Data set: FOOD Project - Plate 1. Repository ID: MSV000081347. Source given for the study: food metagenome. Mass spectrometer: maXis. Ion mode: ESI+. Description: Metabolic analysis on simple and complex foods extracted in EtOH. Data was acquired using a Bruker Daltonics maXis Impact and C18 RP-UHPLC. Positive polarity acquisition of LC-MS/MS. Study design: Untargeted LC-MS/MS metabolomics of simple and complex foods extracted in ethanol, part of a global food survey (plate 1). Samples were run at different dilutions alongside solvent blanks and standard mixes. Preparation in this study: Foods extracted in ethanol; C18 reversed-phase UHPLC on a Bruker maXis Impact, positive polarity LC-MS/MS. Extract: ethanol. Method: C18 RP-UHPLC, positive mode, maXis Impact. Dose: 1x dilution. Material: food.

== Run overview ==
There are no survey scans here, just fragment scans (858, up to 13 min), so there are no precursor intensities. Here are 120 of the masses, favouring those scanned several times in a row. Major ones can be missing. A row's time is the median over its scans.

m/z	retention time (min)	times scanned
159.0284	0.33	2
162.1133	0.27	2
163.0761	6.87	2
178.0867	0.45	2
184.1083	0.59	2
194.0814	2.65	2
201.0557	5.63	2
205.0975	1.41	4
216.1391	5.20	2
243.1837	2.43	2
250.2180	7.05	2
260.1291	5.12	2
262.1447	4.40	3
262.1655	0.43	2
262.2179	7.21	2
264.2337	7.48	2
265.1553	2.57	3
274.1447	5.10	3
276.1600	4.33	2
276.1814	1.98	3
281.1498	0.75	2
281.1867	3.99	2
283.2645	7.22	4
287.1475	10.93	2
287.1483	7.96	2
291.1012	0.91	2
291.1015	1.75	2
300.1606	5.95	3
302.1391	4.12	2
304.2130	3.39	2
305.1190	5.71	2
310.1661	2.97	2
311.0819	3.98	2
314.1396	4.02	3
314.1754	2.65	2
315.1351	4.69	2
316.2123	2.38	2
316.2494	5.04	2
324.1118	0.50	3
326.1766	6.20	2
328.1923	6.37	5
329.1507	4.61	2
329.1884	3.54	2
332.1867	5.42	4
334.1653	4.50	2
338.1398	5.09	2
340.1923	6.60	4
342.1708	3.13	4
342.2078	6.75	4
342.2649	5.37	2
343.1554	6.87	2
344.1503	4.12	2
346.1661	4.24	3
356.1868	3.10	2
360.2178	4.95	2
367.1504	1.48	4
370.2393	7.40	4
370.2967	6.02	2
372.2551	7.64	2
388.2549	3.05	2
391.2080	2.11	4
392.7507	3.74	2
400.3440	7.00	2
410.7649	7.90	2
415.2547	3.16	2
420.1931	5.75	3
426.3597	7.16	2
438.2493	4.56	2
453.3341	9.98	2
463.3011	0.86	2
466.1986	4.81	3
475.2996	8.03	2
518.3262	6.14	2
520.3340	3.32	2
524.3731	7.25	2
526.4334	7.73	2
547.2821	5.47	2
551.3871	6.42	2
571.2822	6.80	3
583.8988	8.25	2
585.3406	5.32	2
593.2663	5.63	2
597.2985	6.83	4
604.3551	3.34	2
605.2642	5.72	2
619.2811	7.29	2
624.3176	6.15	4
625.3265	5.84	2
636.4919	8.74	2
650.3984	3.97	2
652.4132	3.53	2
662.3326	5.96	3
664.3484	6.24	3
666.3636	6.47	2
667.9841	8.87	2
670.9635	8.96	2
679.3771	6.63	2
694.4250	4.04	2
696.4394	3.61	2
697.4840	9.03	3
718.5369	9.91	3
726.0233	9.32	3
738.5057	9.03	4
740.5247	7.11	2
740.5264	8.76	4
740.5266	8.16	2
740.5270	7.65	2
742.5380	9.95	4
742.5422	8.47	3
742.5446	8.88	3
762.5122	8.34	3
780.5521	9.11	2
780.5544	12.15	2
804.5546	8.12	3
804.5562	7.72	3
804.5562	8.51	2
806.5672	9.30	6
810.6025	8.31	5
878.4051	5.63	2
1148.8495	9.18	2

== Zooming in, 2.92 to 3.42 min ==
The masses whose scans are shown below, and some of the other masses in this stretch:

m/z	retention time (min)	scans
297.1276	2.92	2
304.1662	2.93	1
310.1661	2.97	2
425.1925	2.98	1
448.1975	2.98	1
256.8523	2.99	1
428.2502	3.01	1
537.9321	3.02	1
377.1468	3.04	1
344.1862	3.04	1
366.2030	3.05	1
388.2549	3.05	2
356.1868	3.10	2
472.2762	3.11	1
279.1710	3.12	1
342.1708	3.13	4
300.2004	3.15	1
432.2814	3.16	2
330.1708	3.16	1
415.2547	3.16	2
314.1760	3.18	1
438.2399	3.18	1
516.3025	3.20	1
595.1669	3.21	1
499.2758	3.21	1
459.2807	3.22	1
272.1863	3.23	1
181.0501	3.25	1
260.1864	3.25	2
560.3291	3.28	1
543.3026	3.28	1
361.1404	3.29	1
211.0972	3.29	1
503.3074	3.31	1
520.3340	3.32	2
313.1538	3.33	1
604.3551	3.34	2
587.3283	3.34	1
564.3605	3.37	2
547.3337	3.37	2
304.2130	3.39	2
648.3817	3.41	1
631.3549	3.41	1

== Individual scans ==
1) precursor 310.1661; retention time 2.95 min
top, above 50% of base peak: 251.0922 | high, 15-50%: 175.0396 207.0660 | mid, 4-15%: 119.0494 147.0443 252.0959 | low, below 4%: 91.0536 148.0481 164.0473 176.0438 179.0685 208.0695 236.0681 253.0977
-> Level 2: Sinapine | C16H24NO5 | [M]+ | COc1cc(C=CC(=O)OCC[N+](C)(C)C)cc(OC)c1O.
Peak assignments: 251.0922 C13H15O5+ from *CCOC(=O)C=Cc1cc(OC)c(O)c(OC)c1; 207.0660 C11H11O4+ from *C(=O)C=Cc1cc(OC)c(O)c(OC)c1; 147.0443 C9H7O2+ coumaroyl acylium; 119.0494 C8H7O+ (C8H17NO4 lost)

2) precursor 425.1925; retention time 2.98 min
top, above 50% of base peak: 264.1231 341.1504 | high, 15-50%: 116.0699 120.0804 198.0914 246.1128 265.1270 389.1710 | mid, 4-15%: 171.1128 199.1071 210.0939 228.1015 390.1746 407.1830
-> Ion C20H29N2O8+, likely [M+H]+ of C20H28N2O8; structure open. Likely class: Carboxylic acids and derivatives.
Ranked candidates for C20H28N2O8 [M+H]+: O=C(CNC(Cc1ccccc1)C(=O)N1CCCC1C(=O)O)C(O)C(O)C(O)CO (in silico) (0.13); O=C(O)C1CCCN1C(=O)C(Cc1ccccc1)NCC1(O)OC(CO)C(O)C1O (in silico) (0.04); none of these (0.83)
Peak assignments: 407.1830 C20H27N2O7+ (H2O lost); 389.1710 C20H25N2O6+ (2 H2O lost); 341.1504 C19H21N2O4+; 264.1231 C14H18NO4+ (C6H11NO4 lost); 246.1128 C14H16NO3+ (C6H13NO5 lost); 228.1015 C14H14NO2+ (C6H15NO6 lost); 199.1071 C9H15N2O3+; 198.0914 C13H12NO+; 171.1128 C8H15N2O2+; 120.0804 C8H10N+; 116.0699 C5H10NO2+

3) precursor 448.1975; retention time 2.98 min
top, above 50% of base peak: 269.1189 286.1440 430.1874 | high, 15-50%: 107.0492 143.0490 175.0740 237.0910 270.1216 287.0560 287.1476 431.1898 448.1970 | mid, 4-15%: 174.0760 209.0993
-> Ion C23H30NO8+, likely [M+H]+ of C23H29NO8; structure open.
Ranked candidates for C23H29NO8 [M+H]+: COc1cc2c(cc1O)C(Cc1ccc(O)cc1)N(CC1(O)OCC(O)C(O)C1O)CC2 (in silico) (0.07); COc1cc2c(cc1O)CCN(CC1(O)OCC(O)C(O)C1O)C2Cc1ccc(O)cc1 (in silico) (0.04); none of these (0.89)
Peak assignments: 448.1970 C23H30NO8+ (precursor); 430.1874 C23H28NO7+ (H2O lost); 287.0560 C15H11O6+ (C8H19NO2 lost); 286.1440 C17H20NO3+ (C6H10O5 lost); 269.1189 C17H17O3+ (C6H13NO5 lost); 237.0910 C16H13O2+; 174.0760 C7H12NO4+; 143.0490 C10H7O+; 107.0492 C7H7O+

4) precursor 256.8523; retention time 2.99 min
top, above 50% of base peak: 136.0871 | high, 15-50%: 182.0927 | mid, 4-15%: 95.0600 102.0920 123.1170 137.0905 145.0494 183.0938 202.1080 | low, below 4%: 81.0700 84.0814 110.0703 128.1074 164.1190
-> Unknown.

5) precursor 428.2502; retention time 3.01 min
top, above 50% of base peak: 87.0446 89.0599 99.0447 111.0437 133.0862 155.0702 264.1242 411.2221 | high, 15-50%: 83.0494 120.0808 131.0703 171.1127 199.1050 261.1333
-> Ion formula C18H38NO10+; adduct and structure open.
Peak assignments: 411.2221 C18H35O10+ (NH3 lost); 155.0702 C8H11O3+; 133.0862 C6H13O3+; 131.0703 C6H11O3+; 111.0437 C6H7O2+; 99.0447 C5H7O2+; 89.0599 C4H9O2+; 87.0446 C4H7O2+; 83.0494 C5H7O+

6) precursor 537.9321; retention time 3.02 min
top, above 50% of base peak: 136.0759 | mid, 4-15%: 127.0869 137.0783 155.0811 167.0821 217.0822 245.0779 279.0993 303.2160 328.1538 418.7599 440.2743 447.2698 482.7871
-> No annotation.

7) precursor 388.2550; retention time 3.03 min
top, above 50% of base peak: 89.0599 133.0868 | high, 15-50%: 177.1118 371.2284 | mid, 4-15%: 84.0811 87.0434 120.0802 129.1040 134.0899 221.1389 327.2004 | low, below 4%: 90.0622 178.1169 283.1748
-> [M+NH4]+ of C16H34O9, probably Octaethylene glycol, OCCOCCOCCOCCOCCOCCOCCOCCO. Likely class: Organooxygen compounds.
Ranked candidates for C16H34O9 [M+NH4]+: Octaethylene glycol, OCCOCCOCCOCCOCCOCCOCCOCCO (0.87); none of these (0.13)
Peak assignments: 371.2284 C16H35O9+ (NH3 lost); 327.2004 C14H31O8+ from *OCCOCCOCCOCCOCCOCCOCCO; 177.1118 C8H17O4+ from *CCOCCOCCOCCO; 133.0868 C6H13O3+ from *CCOCCOCCO; 89.0599 C4H9O2+ from *CCOCCO; 87.0434 C4H7O2+

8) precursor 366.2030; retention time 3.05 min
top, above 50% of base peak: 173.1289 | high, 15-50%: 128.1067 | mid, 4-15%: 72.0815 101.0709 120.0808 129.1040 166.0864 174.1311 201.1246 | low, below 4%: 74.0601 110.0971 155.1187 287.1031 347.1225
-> Tentatively Thr-Val-Phe, CC(C)C(NC(=O)C(N)C(C)O)C(=O)NC(Cc1ccccc1)C(=O)O or a related isomer (C18H27N3O5, [M+H]+). Likely class: Polypeptides.
Peak assignments: 201.1246 C9H17N2O3+ (C9H11NO2 lost); 173.1289 C8H17N2O2+ (C10H11NO3 lost); 166.0864 C9H12NO2+; 128.1067 C7H14NO+; 120.0808 C8H10N+; 101.0709 C4H9N2O+; 72.0815 C4H10N+

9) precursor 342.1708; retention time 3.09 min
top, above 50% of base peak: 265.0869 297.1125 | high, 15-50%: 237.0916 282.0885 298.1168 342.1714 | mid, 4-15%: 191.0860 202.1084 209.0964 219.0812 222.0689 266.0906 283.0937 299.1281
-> Ion formula C20H24NO4+; adduct and structure open.
Peak assignments: 342.1714 C20H24NO4+ (precursor); 299.1281 C18H19O4+ (C2H5N lost); 297.1125 C18H17O4+ (C2H7N lost); 282.0885 C17H14O4+•; 265.0869 C17H13O3+; 237.0916 C16H13O2+ (C4H11NO2 lost); 222.0689 C15H10O2+•; 209.0964 C15H13O+ (C5H11NO3 lost); 202.1084 C9H16NO4+ (C11H8 lost); 191.0860 C15H11+ (C5H13NO4 lost)

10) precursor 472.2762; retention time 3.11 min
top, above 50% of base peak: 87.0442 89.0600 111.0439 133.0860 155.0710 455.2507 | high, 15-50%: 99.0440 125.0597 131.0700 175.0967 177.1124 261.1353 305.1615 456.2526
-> Ion C20H42NO11+, likely [M+NH4]+ of C20H38O11; structure open.
Ranked candidates for C20H38O11 [M+NH4]+: OCCOCCOCCOCCOC1COC2C(OCCOCCOCCO)COC12 (in silico) (0.12); OCCOCCOCCOCCOC=COC=COCCOCCOCCOCCO (in silico) (0.03); none of these (0.85)
Peak assignments: 455.2507 C20H39O11+ (NH3 lost); 177.1124 C8H17O4+; 175.0967 C8H15O4+; 155.0710 C8H11O3+; 133.0860 C6H13O3+; 131.0700 C6H11O3+; 125.0597 C7H9O2+; 111.0439 C6H7O2+; 99.0440 C5H7O2+; 89.0600 C4H9O2+; 87.0442 C4H7O2+

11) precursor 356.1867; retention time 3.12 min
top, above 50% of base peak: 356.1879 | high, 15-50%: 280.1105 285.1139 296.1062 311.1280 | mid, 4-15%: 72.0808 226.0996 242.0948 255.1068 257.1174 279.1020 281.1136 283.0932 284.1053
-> Ion formula C21H26NO4+; adduct and structure open.
Peak assignments: 356.1879 C21H26NO4+ (precursor); 311.1280 C19H19O4+ (C2H7N lost); 296.1062 C18H16O4+•; 285.1139 C17H17O4+ (C4H9N lost); 284.1053 C17H16O4+•; 280.1105 C18H16O3+•; 279.1020 C18H15O3+; 257.1174 C16H17O3+ (C5H9NO lost); 242.0948 C15H14O3+•; 226.0996 C15H14O2+•; 72.0808 C4H10N+

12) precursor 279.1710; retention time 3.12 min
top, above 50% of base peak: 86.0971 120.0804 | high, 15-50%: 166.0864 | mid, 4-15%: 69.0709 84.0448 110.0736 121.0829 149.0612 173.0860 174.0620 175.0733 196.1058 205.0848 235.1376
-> [M+H]+ of C15H22N2O3. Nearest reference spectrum H-Leu-Phe-OH, CC(C)CC(N)C(=O)NC(Cc1ccccc1)C(=O)O; the fit is partial, so an isomer is as likely. Compound class: Carboxylic acids and derivatives.
Peak assignments: 166.0864 C9H12NO2+ (C6H11NO lost); 120.0804 C8H10N+ (C7H13NO3 lost); 86.0971 C5H12N+ (C10H11NO3 lost); 69.0709 C5H9+

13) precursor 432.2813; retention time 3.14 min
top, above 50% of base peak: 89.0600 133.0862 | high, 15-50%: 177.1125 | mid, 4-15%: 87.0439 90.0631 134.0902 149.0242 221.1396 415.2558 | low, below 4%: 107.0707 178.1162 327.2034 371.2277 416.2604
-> [M+NH4]+ of C18H38O10, probably Nonaethylene glycol, OCCOCCOCCOCCOCCOCCOCCOCCOCCO.
Ranked candidates for C18H38O10 [M+NH4]+: Nonaethylene glycol, OCCOCCOCCOCCOCCOCCOCCOCCOCCO (0.88); none of these (0.12)
Peak assignments: 415.2558 C18H39O10+ (NH3 lost); 221.1396 C10H21O5+ from *CCOCCOCCOCCOCCO; 177.1125 C8H17O4+ from *CCOCCOCCOCCO; 149.0242 C8H5O3+; 133.0862 C6H13O3+ from *CCOCCOCCO; 89.0600 C4H9O2+ from *CCOCCO; 87.0439 C4H7O2+

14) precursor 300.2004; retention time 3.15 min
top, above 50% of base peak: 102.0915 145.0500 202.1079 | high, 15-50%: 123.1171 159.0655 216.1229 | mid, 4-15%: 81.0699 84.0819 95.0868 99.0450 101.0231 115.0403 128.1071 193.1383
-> Reads as magnesium adduct ion (MgC12H31NO4Na+).

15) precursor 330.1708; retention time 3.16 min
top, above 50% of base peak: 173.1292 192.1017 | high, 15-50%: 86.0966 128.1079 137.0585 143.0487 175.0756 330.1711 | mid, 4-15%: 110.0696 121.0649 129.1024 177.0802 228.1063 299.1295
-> Ion formula C19H24NO4+; adduct and structure open. Likely class: Isoquinolines and derivatives.
Peak assignments: 330.1711 C19H24NO4+ (precursor); 299.1295 C18H19O4+ (CH5N lost); 192.1017 C11H14NO2+ (C8H10O2 lost); 175.0756 C11H11O2+ (C8H13NO2 lost); 143.0487 C10H7O+ (C9H17NO3 lost); 128.1079 C7H14NO+; 121.0649 C8H9O+; 86.0966 C5H12N+

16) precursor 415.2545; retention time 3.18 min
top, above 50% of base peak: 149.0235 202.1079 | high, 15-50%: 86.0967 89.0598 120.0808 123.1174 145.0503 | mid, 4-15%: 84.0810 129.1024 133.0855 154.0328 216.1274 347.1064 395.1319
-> Elutes with scan 13, and together they fit one molecule, C18H38O10, as [M+NH4]+ there and [M+H]+ here. Without that clue: By mass alone: 123.1174 C9H15+, 120.0808 C8H10N+, 89.0598 C4H9O2+, 86.0967 C5H12N+, 84.0810 C5H10N+. Possible markers: 120.0808 (phenylalanine immonium), 89.0598 (polyethylene glycol unit).

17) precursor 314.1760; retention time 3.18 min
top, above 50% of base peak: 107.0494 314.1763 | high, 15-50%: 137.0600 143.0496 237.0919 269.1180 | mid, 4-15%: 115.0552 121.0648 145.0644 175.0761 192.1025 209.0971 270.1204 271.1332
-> Tentatively Lotusine, COc1cc2c(cc1O)CC[N+](C)(C)C2Cc1ccc(O)cc1 or a related isomer (C19H24NO3, [M]+). Likely class: Isoquinolines and derivatives.
Peak assignments: 314.1763 C19H24NO3+ (precursor); 271.1332 C17H19O3+ (C2H5N lost); 269.1180 C17H17O3+ (C2H7N lost); 237.0919 C16H13O2+; 209.0971 C15H13O+ (C4H11NO2 lost); 192.1025 C11H14NO2+ (C8H10O lost); 175.0761 C11H11O2+ (C8H13NO lost); 145.0644 C10H9O+ (C9H15NO2 lost); 143.0496 C10H7O+ (C9H17NO2 lost); 137.0600 C8H9O2+ (C11H15NO lost); 121.0648 C8H9O+ (C11H15NO2 lost); 115.0552 C9H7+ (C10H17NO3 lost); 107.0494 C7H7O+

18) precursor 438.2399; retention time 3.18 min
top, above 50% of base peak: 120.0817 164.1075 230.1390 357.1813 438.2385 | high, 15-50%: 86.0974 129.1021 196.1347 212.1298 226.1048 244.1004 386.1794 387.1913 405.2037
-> Best ion formula, uncertain: C25H32N3O4+.
Peak assignments: 438.2385 C25H32N3O4+ (precursor); 405.2037 C24H27N3O3+•; 357.1813 C20H25N2O4+ (C5H7N lost); 244.1004 C17H12N2+•; 230.1390 C11H20NO4+; 212.1298 C11H18NO3+; 196.1347 C11H18NO2+; 164.1075 C10H14NO+; 129.1021 C6H13N2O+; 120.0817 C8H10N+; 86.0974 C5H12N+

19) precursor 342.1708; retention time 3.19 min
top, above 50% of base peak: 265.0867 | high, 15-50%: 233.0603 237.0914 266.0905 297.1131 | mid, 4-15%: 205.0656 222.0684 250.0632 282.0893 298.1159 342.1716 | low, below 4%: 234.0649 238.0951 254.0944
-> Ion C20H24NO4+, likely [M]+ of C20H24NO4; structure open. Likely class: Aporphines.
Ranked candidates: Magnoflorine, COc1cc2c3c(c1[O-])-c1c(ccc(OC)c1O)CC3[N+](C)(C)CC2 as [M+H]+ (0.19); COc1cc2c(cc1O)CC1c3c(cc(O)c(OC)c3-2)CC[N+]1(C)C as [M]+ (0.04); CCN1CCc2cc(OC)c(O)c3c2C1Cc1cc(O)c(OC)cc1-3 as [M+H]+ (0.04); CCN1CCc2cc(O)c(OC)c3c2C1Cc1cc(O)c(OC)cc1-3 as [M+H]+ (0.03); COc1cc2c(cc1O)-c1c(O)c(OC)cc3c1C(C2)[N+](C)(C)CC3 as [M]+ (in silico) (0.03); none of these (0.67)
Peak assignments: 342.1716 C20H24NO4+ (precursor); 297.1131 C18H17O4+ (C2H7N lost); 265.0867 C17H13O3+; 237.0914 C16H13O2+ (C4H11NO2 lost)

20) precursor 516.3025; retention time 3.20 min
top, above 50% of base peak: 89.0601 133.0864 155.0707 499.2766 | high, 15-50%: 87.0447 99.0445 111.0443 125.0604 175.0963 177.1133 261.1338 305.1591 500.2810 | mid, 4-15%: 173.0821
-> Best ion formula, uncertain: C22H46NO12+.
Ranked candidates for C22H42O12 [M+NH4]+: OCCOCCOCCOCCOC1COC2C(OCCOCCOCCOCCO)COC12 (0.28); O=C(CCCCC(=O)OCCOCCOCCOCCO)OCCOCCOCCOCCO (0.06); OCCOCCOCCOCCOCCOC1COC2C(OCCOCCOCCO)COC12 (in silico) (0.03); none of these (0.63)
Peak assignments: 499.2766 C22H43O12+ (NH3 lost); 261.1338 C12H21O6+; 177.1133 C8H17O4+; 175.0963 C8H15O4+; 173.0821 C8H13O4+; 155.0707 C8H11O3+; 133.0864 C6H13O3+; 125.0604 C7H9O2+; 111.0443 C6H7O2+; 99.0445 C5H7O2+; 89.0601 C4H9O2+; 87.0447 C4H7O2+

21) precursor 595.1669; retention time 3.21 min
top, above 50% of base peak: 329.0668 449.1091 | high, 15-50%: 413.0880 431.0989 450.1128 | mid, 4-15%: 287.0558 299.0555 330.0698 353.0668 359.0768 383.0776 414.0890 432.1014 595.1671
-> Ion formula C27H31O15+; adduct and structure open. Likely class: Flavonoids.
Peak assignments: 595.1671 C27H31O15+ (precursor); 449.1091 C21H21O11+ (C6H10O4 lost); 431.0989 C21H19O10+ (C6H12O5 lost); 413.0880 C21H17O9+ (C6H14O6 lost); 383.0776 C20H15O8+; 359.0768 C18H15O8+; 353.0668 C19H13O7+; 329.0668 C17H13O7+; 299.0555 C16H11O6+; 287.0558 C15H11O6+

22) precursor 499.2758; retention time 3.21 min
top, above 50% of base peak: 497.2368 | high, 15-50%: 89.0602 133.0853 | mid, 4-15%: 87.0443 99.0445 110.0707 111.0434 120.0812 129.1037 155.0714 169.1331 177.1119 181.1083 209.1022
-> Ion formula C22H43O12+; adduct and structure open. A better scan would help confirm this. Much of the strong signal is not assigned to this ion.

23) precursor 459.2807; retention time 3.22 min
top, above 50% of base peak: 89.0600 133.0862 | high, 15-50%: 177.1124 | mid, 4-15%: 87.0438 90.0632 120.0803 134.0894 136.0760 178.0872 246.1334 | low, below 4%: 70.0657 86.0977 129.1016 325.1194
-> [M+H]+ of C20H42O11, probably decaethylene glycol, OCCOCCOCCOCCOCCOCCOCCOCCOCCOCCO.
Ranked candidates for C20H42O11 [M+H]+: decaethylene glycol, OCCOCCOCCOCCOCCOCCOCCOCCOCCOCCO (0.88); none of these (0.12)
Peak assignments: 177.1124 C8H17O4+ from *CCOCCOCCOCCO; 133.0862 C6H13O3+ from *CCOCCOCCO; 89.0600 C4H9O2+ from *CCOCCO; 87.0438 C4H7O2+

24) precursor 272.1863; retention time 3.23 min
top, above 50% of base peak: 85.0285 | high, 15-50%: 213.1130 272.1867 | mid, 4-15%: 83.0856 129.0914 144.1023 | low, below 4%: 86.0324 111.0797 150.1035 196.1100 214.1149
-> Fragments are those of a acylcarnitine. Mass fits CAR 7:1, C14H25NO4, as [M+H]+.
Peak assignments: 272.1867 C14H26NO4+ (precursor); 213.1130 C11H17O4+ (C3H9N lost); 144.1023 C7H14NO2+ (C7H12O2 lost); 129.0914 C7H13O2+ (C7H13NO2 lost); 85.0285 C4H5O2+ (C10H21NO2 lost); 83.0856 C6H11+ (C8H15NO4 lost)

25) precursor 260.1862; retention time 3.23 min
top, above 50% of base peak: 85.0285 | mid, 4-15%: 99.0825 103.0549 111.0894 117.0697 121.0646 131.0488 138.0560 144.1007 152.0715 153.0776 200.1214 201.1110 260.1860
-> Ion formula C13H26NO4+; adduct and structure open. Likely class: Fatty Acyls.
Peak assignments: 260.1860 C13H26NO4+ (precursor); 138.0560 C7H8NO2+; 131.0488 C9H7O+; 121.0646 C8H9O+; 117.0697 C9H9+; 103.0549 C8H7+; 85.0285 C4H5O2+ (C9H21NO2 lost)

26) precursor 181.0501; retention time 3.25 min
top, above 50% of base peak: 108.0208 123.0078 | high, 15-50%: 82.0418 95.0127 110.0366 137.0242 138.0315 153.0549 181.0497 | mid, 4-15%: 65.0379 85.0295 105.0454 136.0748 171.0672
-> Ion formula C9H9O4+; adduct and structure open. Likely class: Benzene and substituted derivatives.
Peak assignments: 181.0497 C9H9O4+ (precursor); 153.0549 C8H9O3+ (CO lost); 138.0315 C7H6O3+•; 137.0242 C7H5O3+ (C2H4O lost); 110.0366 C6H6O2+•; 108.0208 C6H4O2+•; 95.0127 C5H3O2+ (C4H6O2 lost); 85.0295 C4H5O2+ (C5H4O2 lost); 65.0379 C5H5+ (C4H4O4 lost)

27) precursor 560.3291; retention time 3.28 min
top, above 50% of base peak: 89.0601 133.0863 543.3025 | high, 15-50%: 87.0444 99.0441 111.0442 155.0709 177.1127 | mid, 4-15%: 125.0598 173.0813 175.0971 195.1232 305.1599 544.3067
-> Ion C24H50NO13+, likely [M+NH4]+ of C24H46O13; structure open.
Peak assignments: 543.3025 C24H47O13+ (NH3 lost); 305.1599 C14H25O7+; 195.1232 C8H19O5+; 177.1127 C8H17O4+; 175.0971 C8H15O4+; 173.0813 C8H13O4+; 155.0709 C8H11O3+; 133.0863 C6H13O3+; 125.0598 C7H9O2+; 111.0442 C6H7O2+; 99.0441 C5H7O2+; 89.0601 C4H9O2+; 87.0444 C4H7O2+

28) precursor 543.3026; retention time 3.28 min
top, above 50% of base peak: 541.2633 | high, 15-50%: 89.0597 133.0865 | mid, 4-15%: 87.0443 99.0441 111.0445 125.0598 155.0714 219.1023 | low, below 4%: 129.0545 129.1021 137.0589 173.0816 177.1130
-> Elutes with scan 27, and together they fit one molecule, C24H46O13, as [M+NH4]+ there and [M+H]+ here. So this ion is probably C24H47O13+.

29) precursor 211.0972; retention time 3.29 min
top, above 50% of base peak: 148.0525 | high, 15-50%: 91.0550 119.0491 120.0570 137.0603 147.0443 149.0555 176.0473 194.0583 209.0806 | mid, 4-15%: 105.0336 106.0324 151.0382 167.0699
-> Ion C11H15O4+, likely [M+H]+ of C11H14O4; structure open.
Peak assignments: 167.0699 C9H11O3+ (C2H4O lost); 148.0525 C9H8O2+•; 147.0443 C9H7O2+; 137.0603 C8H9O2+ (C3H6O2 lost); 120.0570 C8H8O+•; 119.0491 C8H7O+ (C3H8O3 lost); 105.0336 C7H5O+ (C4H10O3 lost); 91.0550 C7H7+ (C4H8O4 lost)

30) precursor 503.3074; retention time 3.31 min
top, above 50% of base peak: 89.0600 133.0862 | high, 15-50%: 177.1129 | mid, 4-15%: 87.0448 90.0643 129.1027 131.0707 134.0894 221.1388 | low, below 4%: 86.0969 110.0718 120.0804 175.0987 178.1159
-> Neutral formula C22H46O12 ([M+H]+); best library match undecaethylene glycol, SMILES OCCOCCOCCOCCOCCOCCOCCOCCOCCOCCOCCO. Compound class: Organic oxygen compounds / Organooxygen compounds.
Peak assignments: 221.1388 C10H21O5+ from *CCOCCOCCOCCOCCO; 177.1129 C8H17O4+ from *CCOCCOCCOCCO; 133.0862 C6H13O3+ from *CCOCCOCCO; 131.0707 C6H11O3+; 89.0600 C4H9O2+ from *CCOCCO; 87.0448 C4H7O2+

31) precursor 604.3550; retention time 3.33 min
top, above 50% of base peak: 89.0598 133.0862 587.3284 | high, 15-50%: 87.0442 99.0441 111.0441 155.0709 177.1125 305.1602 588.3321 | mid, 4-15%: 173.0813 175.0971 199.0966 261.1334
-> Ion C26H54NO14+, likely [M+NH4]+ of C26H50O14; structure open.
Peak assignments: 587.3284 C26H51O14+ (NH3 lost); 305.1602 C14H25O7+; 261.1334 C12H21O6+; 199.0966 C10H15O4+; 177.1125 C8H17O4+; 175.0971 C8H15O4+; 173.0813 C8H13O4+; 155.0709 C8H11O3+; 133.0862 C6H13O3+; 111.0441 C6H7O2+; 99.0441 C5H7O2+; 89.0598 C4H9O2+; 87.0442 C4H7O2+

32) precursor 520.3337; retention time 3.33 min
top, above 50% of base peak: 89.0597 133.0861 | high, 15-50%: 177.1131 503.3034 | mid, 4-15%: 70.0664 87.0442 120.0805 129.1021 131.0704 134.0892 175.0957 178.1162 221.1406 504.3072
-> Appears at about the same time as scan 30, and the two masses fit one molecule, C22H46O12, as [M+H]+ there and [M+NH4]+ here. So this ion is probably C22H50NO12+.
Peak assignments: 177.1131 C8H17O4+; 175.0957 C8H15O4+; 133.0861 C6H13O3+; 131.0704 C6H11O3+; 89.0597 C4H9O2+; 87.0442 C4H7O2+

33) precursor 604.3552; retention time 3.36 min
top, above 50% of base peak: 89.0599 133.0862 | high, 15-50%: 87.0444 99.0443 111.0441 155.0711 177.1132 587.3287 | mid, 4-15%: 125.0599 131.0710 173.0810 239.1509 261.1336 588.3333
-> Ion C26H54NO14+, likely [M+NH4]+ of C26H50O14; structure open.
Peak assignments: 587.3287 C26H51O14+ (NH3 lost); 261.1336 C12H21O6+; 239.1509 C10H23O6+; 177.1132 C8H17O4+; 173.0810 C8H13O4+; 155.0711 C8H11O3+; 133.0862 C6H13O3+; 131.0710 C6H11O3+; 125.0599 C7H9O2+; 111.0441 C6H7O2+; 99.0443 C5H7O2+; 89.0599 C4H9O2+; 87.0444 C4H7O2+

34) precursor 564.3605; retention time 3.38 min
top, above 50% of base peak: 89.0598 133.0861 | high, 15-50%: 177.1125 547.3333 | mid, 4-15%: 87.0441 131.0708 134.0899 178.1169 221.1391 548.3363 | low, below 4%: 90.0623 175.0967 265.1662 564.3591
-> [M+NH4]+ of dodecaethylene glycol (C24H50O13); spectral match. OCCOCCOCCOCCOCCOCCOCCOCCOCCOCCOCCOCCO. Class: Organooxygen compounds.
Peak assignments: 564.3591 C24H54NO13+ (precursor); 547.3333 C24H51O13+ (NH3 lost); 265.1662 C12H25O6+ from *CCOCCOCCOCCOCCOCCO; 221.1391 C10H21O5+ from *CCOCCOCCOCCOCCO; 177.1125 C8H17O4+ from *CCOCCOCCOCCO; 175.0967 C8H15O4+; 133.0861 C6H13O3+ from *CCOCCOCCO; 131.0708 C6H11O3+; 89.0598 C4H9O2+ from *CCOCCO; 87.0441 C4H7O2+

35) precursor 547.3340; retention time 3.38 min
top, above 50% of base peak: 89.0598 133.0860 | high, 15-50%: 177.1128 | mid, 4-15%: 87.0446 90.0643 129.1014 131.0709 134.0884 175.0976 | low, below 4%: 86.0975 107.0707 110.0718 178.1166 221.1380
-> Comes out with scan 34, and together they fit one molecule, C24H50O13, as [M+NH4]+ there and [M+H]+ here. [M+H]+ of C24H50O13, probably dodecaethylene glycol, OCCOCCOCCOCCOCCOCCOCCOCCOCCOCCOCCOCCO. Likely class: Organooxygen compounds.
Ranked candidates for C24H50O13 [M+H]+: dodecaethylene glycol, OCCOCCOCCOCCOCCOCCOCCOCCOCCOCCOCCOCCO (0.81); none of these (0.19)
Peak assignments: 177.1128 C8H17O4+ from *CCOCCOCCOCCO; 175.0976 C8H15O4+; 133.0860 C6H13O3+ from *CCOCCOCCO; 131.0709 C6H11O3+; 89.0598 C4H9O2+ from *CCOCCO; 87.0446 C4H7O2+

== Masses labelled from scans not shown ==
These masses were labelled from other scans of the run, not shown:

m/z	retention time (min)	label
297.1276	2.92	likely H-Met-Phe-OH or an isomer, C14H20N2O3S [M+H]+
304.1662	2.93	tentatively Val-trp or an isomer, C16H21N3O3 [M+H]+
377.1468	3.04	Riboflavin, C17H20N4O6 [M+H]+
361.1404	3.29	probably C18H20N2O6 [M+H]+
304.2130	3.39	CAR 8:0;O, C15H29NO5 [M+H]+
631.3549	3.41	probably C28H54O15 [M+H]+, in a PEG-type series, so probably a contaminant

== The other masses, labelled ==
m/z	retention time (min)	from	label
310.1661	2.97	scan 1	putatively Sinapine, C16H24NO5 [M]+
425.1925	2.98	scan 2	probably C20H28N2O8 [M+H]+
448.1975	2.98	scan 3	probably C23H29NO8 [M+H]+
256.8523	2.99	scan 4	not assigned
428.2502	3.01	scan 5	C18H38NO10+, in a PEG-type series, so probably a contaminant
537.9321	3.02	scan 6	not assigned
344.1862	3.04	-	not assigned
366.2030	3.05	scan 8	tentatively Thr-Val-Phe or an isomer, C18H27N3O5 [M+H]+
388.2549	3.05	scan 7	likely Octaethylene glycol, C16H34O9 [M+NH4]+, usually a lab contaminant
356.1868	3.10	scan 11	C21H26NO4+
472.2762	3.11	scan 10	probably C20H38O11 [M+NH4]+, in a PEG-type series, so probably a contaminant
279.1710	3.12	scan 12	tentatively H-Leu-Phe-OH or an isomer, C15H22N2O3 [M+H]+
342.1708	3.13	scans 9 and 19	probably C20H24NO4 [M]+
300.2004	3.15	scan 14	probably a magnesium adduct ion
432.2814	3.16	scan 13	likely Nonaethylene glycol, C18H38O10 [M+NH4]+, usually a lab contaminant
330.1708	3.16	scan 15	C19H24NO4+
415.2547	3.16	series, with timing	probably [M+H]+ of the molecule that gives 432.2814 (likely Nonaethylene glycol), usually a lab contaminant
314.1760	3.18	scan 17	tentatively Lotusine or an isomer, C19H24NO3 [M]+
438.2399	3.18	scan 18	tentatively C25H32N3O4+
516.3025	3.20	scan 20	tentatively C22H46NO12+, in a PEG-type series, so probably a contaminant
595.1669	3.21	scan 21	C27H31O15+
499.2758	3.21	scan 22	probably C22H43O12+ (the spectrum may be mixed), in a PEG-type series, so probably a contaminant
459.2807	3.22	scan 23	likely decaethylene glycol, C20H42O11 [M+H]+, usually a lab contaminant
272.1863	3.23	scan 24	CAR 7:1, C14H25NO4 [M+H]+
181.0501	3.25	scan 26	C9H9O4+
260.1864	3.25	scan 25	C13H26NO4+
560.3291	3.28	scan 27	probably C24H46O13 [M+NH4]+, in a PEG-type series, so probably a contaminant
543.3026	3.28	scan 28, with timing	probably [M+H]+ of the molecule that gives 560.3291 (C24H46O13), in a PEG-type series, so probably a contaminant
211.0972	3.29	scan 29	probably C11H14O4 [M+H]+
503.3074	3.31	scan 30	putatively undecaethylene glycol, C22H46O12 [M+H]+, usually a lab contaminant
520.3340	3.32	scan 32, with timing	probably [M+NH4]+ of the molecule that gives 503.3074 (putatively undecaethylene glycol), usually a lab contaminant
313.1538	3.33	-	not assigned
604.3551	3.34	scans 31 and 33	probably C26H50O14 [M+NH4]+, in a PEG-type series, so probably a contaminant
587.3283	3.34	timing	probably [M+H]+ of the molecule that gives 604.3551 (C26H50O14), in a PEG-type series, so probably a contaminant
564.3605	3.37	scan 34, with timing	probably [M+NH4]+ of the molecule that gives 547.3337 (likely dodecaethylene glycol), usually a lab contaminant
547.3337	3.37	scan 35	likely dodecaethylene glycol, C24H50O13 [M+H]+, usually a lab contaminant
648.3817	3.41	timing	probably [M+NH4]+ of the molecule that gives 631.3549 (C28H54O15), in a PEG-type series, so probably a contaminant

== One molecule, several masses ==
- At 3.16 min, 2 masses probably come from one molecule, likely Nonaethylene glycol (C18H38O10), usually a lab contaminant: 432.2814 [M+NH4]+ and 415.2547 [M+H]+.
- At 3.28 min, 2 masses probably come from one molecule, C24H46O13, in a PEG-type series, so probably a contaminant: 560.3291 [M+NH4]+ and 543.3026 [M+H]+.
- At 3.31 min, 2 masses probably come from one molecule, putatively undecaethylene glycol (C22H46O12), usually a lab contaminant: 503.3074 [M+H]+ and 520.3340 [M+NH4]+.
- At 3.34 min, 2 masses probably come from one molecule, C26H50O14, in a PEG-type series, so probably a contaminant: 604.3551 [M+NH4]+ and 587.3283 [M+H]+.
- At 3.37 min, 2 masses probably come from one molecule, likely dodecaethylene glycol (C24H50O13), usually a lab contaminant: 547.3337 [M+H]+ and 564.3605 [M+NH4]+.
- At 3.41 min, 2 masses probably come from one molecule, C28H54O15, in a PEG-type series, so probably a contaminant: 631.3549 [M+H]+ and 648.3817 [M+NH4]+.